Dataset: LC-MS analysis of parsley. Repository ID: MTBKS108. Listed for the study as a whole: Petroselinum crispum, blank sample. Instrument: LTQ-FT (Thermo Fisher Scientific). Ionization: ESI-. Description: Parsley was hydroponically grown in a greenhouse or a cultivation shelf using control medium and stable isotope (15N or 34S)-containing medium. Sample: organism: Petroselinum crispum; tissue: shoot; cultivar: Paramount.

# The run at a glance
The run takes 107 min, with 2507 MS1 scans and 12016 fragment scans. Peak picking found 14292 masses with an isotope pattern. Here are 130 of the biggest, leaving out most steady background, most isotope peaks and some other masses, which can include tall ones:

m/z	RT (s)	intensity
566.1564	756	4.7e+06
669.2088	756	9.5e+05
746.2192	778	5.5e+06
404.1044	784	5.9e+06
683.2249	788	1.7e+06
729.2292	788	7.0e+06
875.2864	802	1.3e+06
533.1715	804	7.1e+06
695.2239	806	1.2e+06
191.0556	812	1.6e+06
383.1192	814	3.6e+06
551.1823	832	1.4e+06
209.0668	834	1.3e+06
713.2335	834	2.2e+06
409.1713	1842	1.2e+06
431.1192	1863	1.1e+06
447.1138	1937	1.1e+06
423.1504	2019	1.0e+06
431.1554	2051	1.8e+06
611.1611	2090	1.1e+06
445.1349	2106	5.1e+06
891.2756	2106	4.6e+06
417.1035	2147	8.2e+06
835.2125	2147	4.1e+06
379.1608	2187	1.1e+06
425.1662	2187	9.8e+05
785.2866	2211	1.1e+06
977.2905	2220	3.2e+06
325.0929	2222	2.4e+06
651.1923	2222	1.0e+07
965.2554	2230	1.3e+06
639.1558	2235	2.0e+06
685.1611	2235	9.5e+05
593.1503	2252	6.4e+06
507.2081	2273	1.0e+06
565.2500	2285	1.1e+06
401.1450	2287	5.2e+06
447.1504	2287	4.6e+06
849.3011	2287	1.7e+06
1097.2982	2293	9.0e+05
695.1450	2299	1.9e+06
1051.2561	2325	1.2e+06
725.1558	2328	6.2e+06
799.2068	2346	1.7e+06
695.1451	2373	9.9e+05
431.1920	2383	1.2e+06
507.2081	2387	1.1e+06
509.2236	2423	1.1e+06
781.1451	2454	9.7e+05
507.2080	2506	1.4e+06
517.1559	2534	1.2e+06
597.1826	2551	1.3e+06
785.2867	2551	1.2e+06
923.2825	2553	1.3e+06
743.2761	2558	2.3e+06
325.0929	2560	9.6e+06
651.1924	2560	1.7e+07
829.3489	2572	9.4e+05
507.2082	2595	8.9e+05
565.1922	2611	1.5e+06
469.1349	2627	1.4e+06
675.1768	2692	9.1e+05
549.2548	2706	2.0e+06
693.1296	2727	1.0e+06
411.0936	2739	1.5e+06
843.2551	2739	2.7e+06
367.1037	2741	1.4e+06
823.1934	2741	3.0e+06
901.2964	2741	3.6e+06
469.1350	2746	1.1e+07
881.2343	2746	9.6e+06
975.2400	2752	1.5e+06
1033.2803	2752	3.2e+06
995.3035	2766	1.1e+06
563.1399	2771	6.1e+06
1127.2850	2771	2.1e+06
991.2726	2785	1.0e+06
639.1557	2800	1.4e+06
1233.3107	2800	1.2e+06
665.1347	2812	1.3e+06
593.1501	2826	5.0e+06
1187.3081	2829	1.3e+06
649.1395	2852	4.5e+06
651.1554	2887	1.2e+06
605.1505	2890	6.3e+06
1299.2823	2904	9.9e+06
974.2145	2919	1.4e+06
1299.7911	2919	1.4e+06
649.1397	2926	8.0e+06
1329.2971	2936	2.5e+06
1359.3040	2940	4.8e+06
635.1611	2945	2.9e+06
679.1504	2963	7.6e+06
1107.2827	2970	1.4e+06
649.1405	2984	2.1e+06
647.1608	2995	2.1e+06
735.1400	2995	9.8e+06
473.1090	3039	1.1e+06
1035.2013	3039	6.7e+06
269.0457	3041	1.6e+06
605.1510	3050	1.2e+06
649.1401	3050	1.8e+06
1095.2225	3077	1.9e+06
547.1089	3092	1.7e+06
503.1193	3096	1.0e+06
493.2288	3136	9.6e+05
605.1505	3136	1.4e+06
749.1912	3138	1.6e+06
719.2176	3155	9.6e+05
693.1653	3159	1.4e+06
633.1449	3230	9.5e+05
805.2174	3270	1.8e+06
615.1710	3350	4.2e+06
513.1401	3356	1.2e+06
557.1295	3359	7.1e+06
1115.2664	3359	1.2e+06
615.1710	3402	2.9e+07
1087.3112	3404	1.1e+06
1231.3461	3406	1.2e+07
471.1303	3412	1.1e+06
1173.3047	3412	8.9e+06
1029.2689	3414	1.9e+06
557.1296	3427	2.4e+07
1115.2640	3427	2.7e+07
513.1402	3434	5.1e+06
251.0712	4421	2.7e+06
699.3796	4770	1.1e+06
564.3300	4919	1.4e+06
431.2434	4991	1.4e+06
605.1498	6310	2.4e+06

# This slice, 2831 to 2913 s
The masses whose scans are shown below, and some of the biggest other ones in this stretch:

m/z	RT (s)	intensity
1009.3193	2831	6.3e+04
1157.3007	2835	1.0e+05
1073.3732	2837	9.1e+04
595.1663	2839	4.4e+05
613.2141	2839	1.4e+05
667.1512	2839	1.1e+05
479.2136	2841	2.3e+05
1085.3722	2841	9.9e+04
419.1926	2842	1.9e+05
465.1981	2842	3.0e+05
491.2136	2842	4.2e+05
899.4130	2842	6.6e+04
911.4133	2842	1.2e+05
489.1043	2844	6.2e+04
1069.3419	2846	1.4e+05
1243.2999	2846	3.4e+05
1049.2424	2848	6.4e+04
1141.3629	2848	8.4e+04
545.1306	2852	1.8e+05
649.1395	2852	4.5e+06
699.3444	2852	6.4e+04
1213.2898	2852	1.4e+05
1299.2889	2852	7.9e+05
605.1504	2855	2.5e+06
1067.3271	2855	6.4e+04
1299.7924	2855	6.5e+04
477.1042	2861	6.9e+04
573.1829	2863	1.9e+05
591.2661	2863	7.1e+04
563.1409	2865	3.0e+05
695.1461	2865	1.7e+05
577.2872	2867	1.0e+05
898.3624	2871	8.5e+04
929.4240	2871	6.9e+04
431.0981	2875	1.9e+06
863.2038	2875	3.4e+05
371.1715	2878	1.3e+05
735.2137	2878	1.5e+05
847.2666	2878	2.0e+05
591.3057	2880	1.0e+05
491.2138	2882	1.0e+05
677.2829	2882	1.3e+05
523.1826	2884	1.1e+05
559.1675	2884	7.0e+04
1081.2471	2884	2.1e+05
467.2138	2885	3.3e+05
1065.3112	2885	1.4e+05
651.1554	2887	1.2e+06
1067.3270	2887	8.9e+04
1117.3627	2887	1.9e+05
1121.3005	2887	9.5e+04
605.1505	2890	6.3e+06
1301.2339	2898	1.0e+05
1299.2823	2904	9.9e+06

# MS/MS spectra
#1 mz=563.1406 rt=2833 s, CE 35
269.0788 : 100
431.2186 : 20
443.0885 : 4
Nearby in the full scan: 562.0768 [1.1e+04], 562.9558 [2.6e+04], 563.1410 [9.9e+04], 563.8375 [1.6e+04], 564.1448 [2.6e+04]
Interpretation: Composition C26H27O14-; not identified further. This scan alone may not settle the call. Some main peaks are unassigned, so the spectrum may be mixed.

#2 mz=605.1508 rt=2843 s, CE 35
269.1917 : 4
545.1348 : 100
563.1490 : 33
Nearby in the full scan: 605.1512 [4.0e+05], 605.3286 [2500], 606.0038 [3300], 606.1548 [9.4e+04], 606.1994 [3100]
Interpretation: Tentative composition C28H29O15-. This scan alone may not settle the call.

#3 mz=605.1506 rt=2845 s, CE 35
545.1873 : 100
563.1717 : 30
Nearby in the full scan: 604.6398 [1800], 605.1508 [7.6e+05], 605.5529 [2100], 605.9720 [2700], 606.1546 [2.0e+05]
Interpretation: Tentative composition C28H29O15-. This scan alone may not settle the call. Some main peaks are unassigned, so the spectrum may be mixed.

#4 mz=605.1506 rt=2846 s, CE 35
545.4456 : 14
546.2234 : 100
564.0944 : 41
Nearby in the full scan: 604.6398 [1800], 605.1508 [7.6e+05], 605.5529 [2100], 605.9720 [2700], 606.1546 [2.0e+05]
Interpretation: Tentative composition C28H29O15-. This scan alone may not settle the call. Some main peaks are unassigned, so the spectrum may be mixed.

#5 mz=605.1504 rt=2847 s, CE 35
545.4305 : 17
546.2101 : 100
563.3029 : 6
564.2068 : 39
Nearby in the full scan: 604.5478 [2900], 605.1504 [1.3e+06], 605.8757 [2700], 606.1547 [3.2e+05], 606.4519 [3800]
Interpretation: Tentative composition C28H29O15-. This scan alone may not settle the call. Some main peaks are unassigned, so the spectrum may be mixed.

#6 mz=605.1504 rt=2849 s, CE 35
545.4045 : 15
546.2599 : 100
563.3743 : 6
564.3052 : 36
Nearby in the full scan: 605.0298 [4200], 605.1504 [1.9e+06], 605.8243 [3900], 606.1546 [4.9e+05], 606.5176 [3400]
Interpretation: Tentative composition C28H29O15-. This scan alone may not settle the call. Some main peaks are unassigned, so the spectrum may be mixed.

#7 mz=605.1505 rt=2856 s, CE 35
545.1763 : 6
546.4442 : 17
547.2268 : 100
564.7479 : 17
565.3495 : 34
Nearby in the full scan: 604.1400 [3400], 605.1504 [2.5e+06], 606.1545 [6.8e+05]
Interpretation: Tentative composition C28H29O15-. This scan alone may not settle the call. Some main peaks are unassigned, so the spectrum may be mixed.

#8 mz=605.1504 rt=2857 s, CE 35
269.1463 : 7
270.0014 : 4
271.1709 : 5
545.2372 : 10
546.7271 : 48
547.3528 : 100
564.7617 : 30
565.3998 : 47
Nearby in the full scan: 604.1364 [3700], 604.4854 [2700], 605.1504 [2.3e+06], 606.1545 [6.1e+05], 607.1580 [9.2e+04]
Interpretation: Tentative composition C28H29O15-. This scan alone may not settle the call. Some main peaks are unassigned, so the spectrum may be mixed.

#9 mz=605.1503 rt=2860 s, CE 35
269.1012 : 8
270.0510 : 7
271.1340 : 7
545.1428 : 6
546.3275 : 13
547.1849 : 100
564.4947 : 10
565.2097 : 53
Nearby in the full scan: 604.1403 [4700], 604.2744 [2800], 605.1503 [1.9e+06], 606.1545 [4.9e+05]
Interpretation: Tentative composition C28H29O15-. This scan alone may not settle the call. Some main peaks are unassigned, so the spectrum may be mixed.

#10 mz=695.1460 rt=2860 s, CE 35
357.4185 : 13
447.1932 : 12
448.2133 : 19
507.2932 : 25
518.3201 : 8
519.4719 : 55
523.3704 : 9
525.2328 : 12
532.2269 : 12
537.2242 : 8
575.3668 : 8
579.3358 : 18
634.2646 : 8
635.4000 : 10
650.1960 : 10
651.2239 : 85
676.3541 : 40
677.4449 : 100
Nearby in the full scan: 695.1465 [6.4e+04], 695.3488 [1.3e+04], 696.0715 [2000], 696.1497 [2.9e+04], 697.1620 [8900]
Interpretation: Tentative composition C30H31O19-. Some main peaks are unassigned, so the spectrum may be mixed.

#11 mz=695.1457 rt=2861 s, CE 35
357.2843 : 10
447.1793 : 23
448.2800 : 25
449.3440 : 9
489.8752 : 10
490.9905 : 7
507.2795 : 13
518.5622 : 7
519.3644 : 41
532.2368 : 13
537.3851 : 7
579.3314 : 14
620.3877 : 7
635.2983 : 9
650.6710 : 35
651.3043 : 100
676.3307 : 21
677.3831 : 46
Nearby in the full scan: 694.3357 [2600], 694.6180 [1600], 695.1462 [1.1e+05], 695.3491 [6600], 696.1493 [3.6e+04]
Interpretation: Tentative composition C30H31O19-. This scan alone may not settle the call. Some main peaks are unassigned, so the spectrum may be mixed.

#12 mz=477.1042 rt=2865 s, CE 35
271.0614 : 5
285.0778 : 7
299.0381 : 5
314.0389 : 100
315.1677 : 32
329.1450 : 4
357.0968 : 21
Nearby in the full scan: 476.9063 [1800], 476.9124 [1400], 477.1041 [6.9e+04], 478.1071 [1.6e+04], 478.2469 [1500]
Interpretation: Tentative composition C22H21O12-. This scan alone may not settle the call. Some main peaks are unassigned, so the spectrum may be mixed.

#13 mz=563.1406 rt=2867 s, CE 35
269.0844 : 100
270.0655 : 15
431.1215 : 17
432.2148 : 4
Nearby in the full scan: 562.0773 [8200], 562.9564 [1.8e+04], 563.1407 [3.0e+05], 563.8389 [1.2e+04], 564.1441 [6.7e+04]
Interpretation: Tentative composition C26H27O14-.

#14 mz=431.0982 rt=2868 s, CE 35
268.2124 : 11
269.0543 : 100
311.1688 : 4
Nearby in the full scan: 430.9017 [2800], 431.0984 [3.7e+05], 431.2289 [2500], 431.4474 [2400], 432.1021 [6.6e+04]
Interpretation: Tentative composition C21H19O10-. This scan alone may not settle the call. Some main peaks are unassigned, so the spectrum may be mixed.

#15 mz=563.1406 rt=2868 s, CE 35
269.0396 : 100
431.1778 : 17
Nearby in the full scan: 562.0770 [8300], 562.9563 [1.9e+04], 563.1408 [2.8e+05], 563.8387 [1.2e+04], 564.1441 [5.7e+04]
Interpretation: Tentative composition C26H27O14-.

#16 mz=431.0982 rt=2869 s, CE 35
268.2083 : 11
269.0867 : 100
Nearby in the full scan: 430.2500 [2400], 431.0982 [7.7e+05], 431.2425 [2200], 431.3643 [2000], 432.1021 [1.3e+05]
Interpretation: Tentative composition C21H19O10-.

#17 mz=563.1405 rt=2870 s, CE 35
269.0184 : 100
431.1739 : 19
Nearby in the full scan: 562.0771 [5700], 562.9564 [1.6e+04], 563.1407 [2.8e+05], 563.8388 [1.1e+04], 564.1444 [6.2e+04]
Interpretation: Tentative composition C26H27O14-. Another ion of the same compound would help confirm this. Some main peaks are unassigned, so the spectrum may be mixed.

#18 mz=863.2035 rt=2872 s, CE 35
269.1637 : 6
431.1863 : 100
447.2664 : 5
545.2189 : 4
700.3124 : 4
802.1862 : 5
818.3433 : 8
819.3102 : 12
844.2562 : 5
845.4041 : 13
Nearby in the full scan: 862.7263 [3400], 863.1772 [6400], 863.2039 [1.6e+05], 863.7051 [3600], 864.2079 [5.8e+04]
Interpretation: Assigned ions: 545.2189 C32H33O8-, 431.1863 C27H27O5-. Tentative composition C42H39O20-.

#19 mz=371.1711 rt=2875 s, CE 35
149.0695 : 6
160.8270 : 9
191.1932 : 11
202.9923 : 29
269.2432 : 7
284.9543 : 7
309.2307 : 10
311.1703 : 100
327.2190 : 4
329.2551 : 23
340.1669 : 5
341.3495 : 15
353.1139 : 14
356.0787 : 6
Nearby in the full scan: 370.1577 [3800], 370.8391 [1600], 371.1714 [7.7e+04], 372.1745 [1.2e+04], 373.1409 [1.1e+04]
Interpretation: Ranked ion formulas (unconfirmed): C18H27O8- 0.26.

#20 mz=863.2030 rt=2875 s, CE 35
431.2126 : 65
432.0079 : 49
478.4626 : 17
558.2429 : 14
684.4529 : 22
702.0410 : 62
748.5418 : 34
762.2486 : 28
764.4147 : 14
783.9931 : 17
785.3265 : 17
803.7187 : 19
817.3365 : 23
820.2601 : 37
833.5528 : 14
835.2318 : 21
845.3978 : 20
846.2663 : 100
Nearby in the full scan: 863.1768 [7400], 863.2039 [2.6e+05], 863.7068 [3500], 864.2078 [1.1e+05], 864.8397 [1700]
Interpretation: Tentative composition C42H39O20-. This scan alone may not settle the call. Some main peaks are unassigned, so the spectrum may be mixed.

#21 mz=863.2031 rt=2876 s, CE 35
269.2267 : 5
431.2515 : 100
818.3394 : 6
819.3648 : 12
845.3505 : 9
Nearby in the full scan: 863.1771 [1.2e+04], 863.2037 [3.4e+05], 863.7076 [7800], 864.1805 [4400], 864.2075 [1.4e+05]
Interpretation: Tentative composition C42H39O20-.

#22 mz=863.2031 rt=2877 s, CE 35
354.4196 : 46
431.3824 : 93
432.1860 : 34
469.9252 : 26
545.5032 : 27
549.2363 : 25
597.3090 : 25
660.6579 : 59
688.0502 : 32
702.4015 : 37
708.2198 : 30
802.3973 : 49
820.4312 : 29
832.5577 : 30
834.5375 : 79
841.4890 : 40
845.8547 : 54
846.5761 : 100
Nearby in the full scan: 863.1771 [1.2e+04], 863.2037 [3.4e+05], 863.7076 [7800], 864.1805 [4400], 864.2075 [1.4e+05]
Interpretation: Tentative composition C42H39O20-. Some main peaks are unassigned, so the spectrum may be mixed.

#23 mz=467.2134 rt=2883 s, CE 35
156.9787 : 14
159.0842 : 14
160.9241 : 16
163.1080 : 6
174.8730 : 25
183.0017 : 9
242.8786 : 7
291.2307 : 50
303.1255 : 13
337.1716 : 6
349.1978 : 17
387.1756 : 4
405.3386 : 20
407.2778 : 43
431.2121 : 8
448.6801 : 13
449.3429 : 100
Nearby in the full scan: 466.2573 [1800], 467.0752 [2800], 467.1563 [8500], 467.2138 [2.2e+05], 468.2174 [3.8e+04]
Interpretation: Tentative composition C20H35O12-. This scan alone may not settle the call. Some main peaks are unassigned, so the spectrum may be mixed.

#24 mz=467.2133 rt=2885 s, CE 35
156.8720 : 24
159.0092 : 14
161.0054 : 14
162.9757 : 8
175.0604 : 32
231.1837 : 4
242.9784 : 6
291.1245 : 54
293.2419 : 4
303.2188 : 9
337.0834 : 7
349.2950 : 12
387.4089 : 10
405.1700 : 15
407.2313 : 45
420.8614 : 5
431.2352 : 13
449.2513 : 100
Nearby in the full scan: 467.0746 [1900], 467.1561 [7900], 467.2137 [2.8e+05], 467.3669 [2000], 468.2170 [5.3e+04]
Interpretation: Peaks explained: 303.2188 C16H31O5-, 175.0604 C7H11O5-. Tentative composition C20H35O12-. Some main peaks are unassigned, so the spectrum may be mixed.

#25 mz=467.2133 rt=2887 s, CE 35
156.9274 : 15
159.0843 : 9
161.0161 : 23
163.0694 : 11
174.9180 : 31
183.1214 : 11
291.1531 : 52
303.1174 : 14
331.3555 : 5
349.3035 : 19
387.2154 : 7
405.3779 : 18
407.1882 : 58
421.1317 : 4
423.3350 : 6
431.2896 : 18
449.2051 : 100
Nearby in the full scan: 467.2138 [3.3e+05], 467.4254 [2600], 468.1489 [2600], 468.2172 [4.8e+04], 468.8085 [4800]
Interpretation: Tentative composition C20H35O12-. This scan alone may not settle the call. Some main peaks are unassigned, so the spectrum may be mixed.

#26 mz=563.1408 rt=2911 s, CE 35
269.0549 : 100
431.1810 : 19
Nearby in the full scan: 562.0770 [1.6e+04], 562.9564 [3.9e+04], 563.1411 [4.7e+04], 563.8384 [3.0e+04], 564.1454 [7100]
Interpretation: Tentative composition C26H27O14-. The call may need more than this one scan. Some main peaks are unassigned, so the spectrum may be mixed. The spectrum may be mixed.

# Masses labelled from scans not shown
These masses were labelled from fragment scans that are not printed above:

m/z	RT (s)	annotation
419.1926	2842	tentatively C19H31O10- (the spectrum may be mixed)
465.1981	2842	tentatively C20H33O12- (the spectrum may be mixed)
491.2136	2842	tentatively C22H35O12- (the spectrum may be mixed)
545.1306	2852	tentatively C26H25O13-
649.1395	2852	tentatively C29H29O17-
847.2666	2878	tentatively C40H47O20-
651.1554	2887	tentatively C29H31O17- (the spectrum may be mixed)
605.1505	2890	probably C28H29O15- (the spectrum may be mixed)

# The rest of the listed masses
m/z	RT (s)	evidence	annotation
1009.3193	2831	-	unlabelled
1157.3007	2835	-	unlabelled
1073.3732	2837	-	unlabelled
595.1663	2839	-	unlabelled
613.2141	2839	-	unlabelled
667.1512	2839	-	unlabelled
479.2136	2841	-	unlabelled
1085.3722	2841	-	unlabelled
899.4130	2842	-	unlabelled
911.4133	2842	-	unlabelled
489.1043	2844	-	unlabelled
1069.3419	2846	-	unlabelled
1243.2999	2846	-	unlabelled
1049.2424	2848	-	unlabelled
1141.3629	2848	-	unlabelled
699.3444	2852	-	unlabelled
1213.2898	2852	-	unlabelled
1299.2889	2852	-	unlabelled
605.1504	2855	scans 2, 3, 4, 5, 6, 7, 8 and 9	tentatively C28H29O15-
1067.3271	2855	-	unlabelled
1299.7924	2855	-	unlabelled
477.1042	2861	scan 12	tentatively C22H21O12- (the spectrum may be mixed)
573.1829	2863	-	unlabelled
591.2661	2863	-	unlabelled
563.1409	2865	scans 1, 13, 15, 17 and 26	probably C26H27O14- (the spectrum may be mixed)
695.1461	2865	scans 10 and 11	tentatively C30H31O19- (the spectrum may be mixed)
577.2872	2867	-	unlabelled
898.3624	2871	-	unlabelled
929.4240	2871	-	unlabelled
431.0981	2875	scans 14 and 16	tentatively C21H19O10- (the spectrum may be mixed)
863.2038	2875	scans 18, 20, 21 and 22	tentatively C42H39O20-
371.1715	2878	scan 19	unlabelled
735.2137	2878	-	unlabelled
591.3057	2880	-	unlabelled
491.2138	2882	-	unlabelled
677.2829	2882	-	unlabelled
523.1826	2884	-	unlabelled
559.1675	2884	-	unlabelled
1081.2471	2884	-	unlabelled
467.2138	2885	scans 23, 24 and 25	tentatively C20H35O12- (the spectrum may be mixed)
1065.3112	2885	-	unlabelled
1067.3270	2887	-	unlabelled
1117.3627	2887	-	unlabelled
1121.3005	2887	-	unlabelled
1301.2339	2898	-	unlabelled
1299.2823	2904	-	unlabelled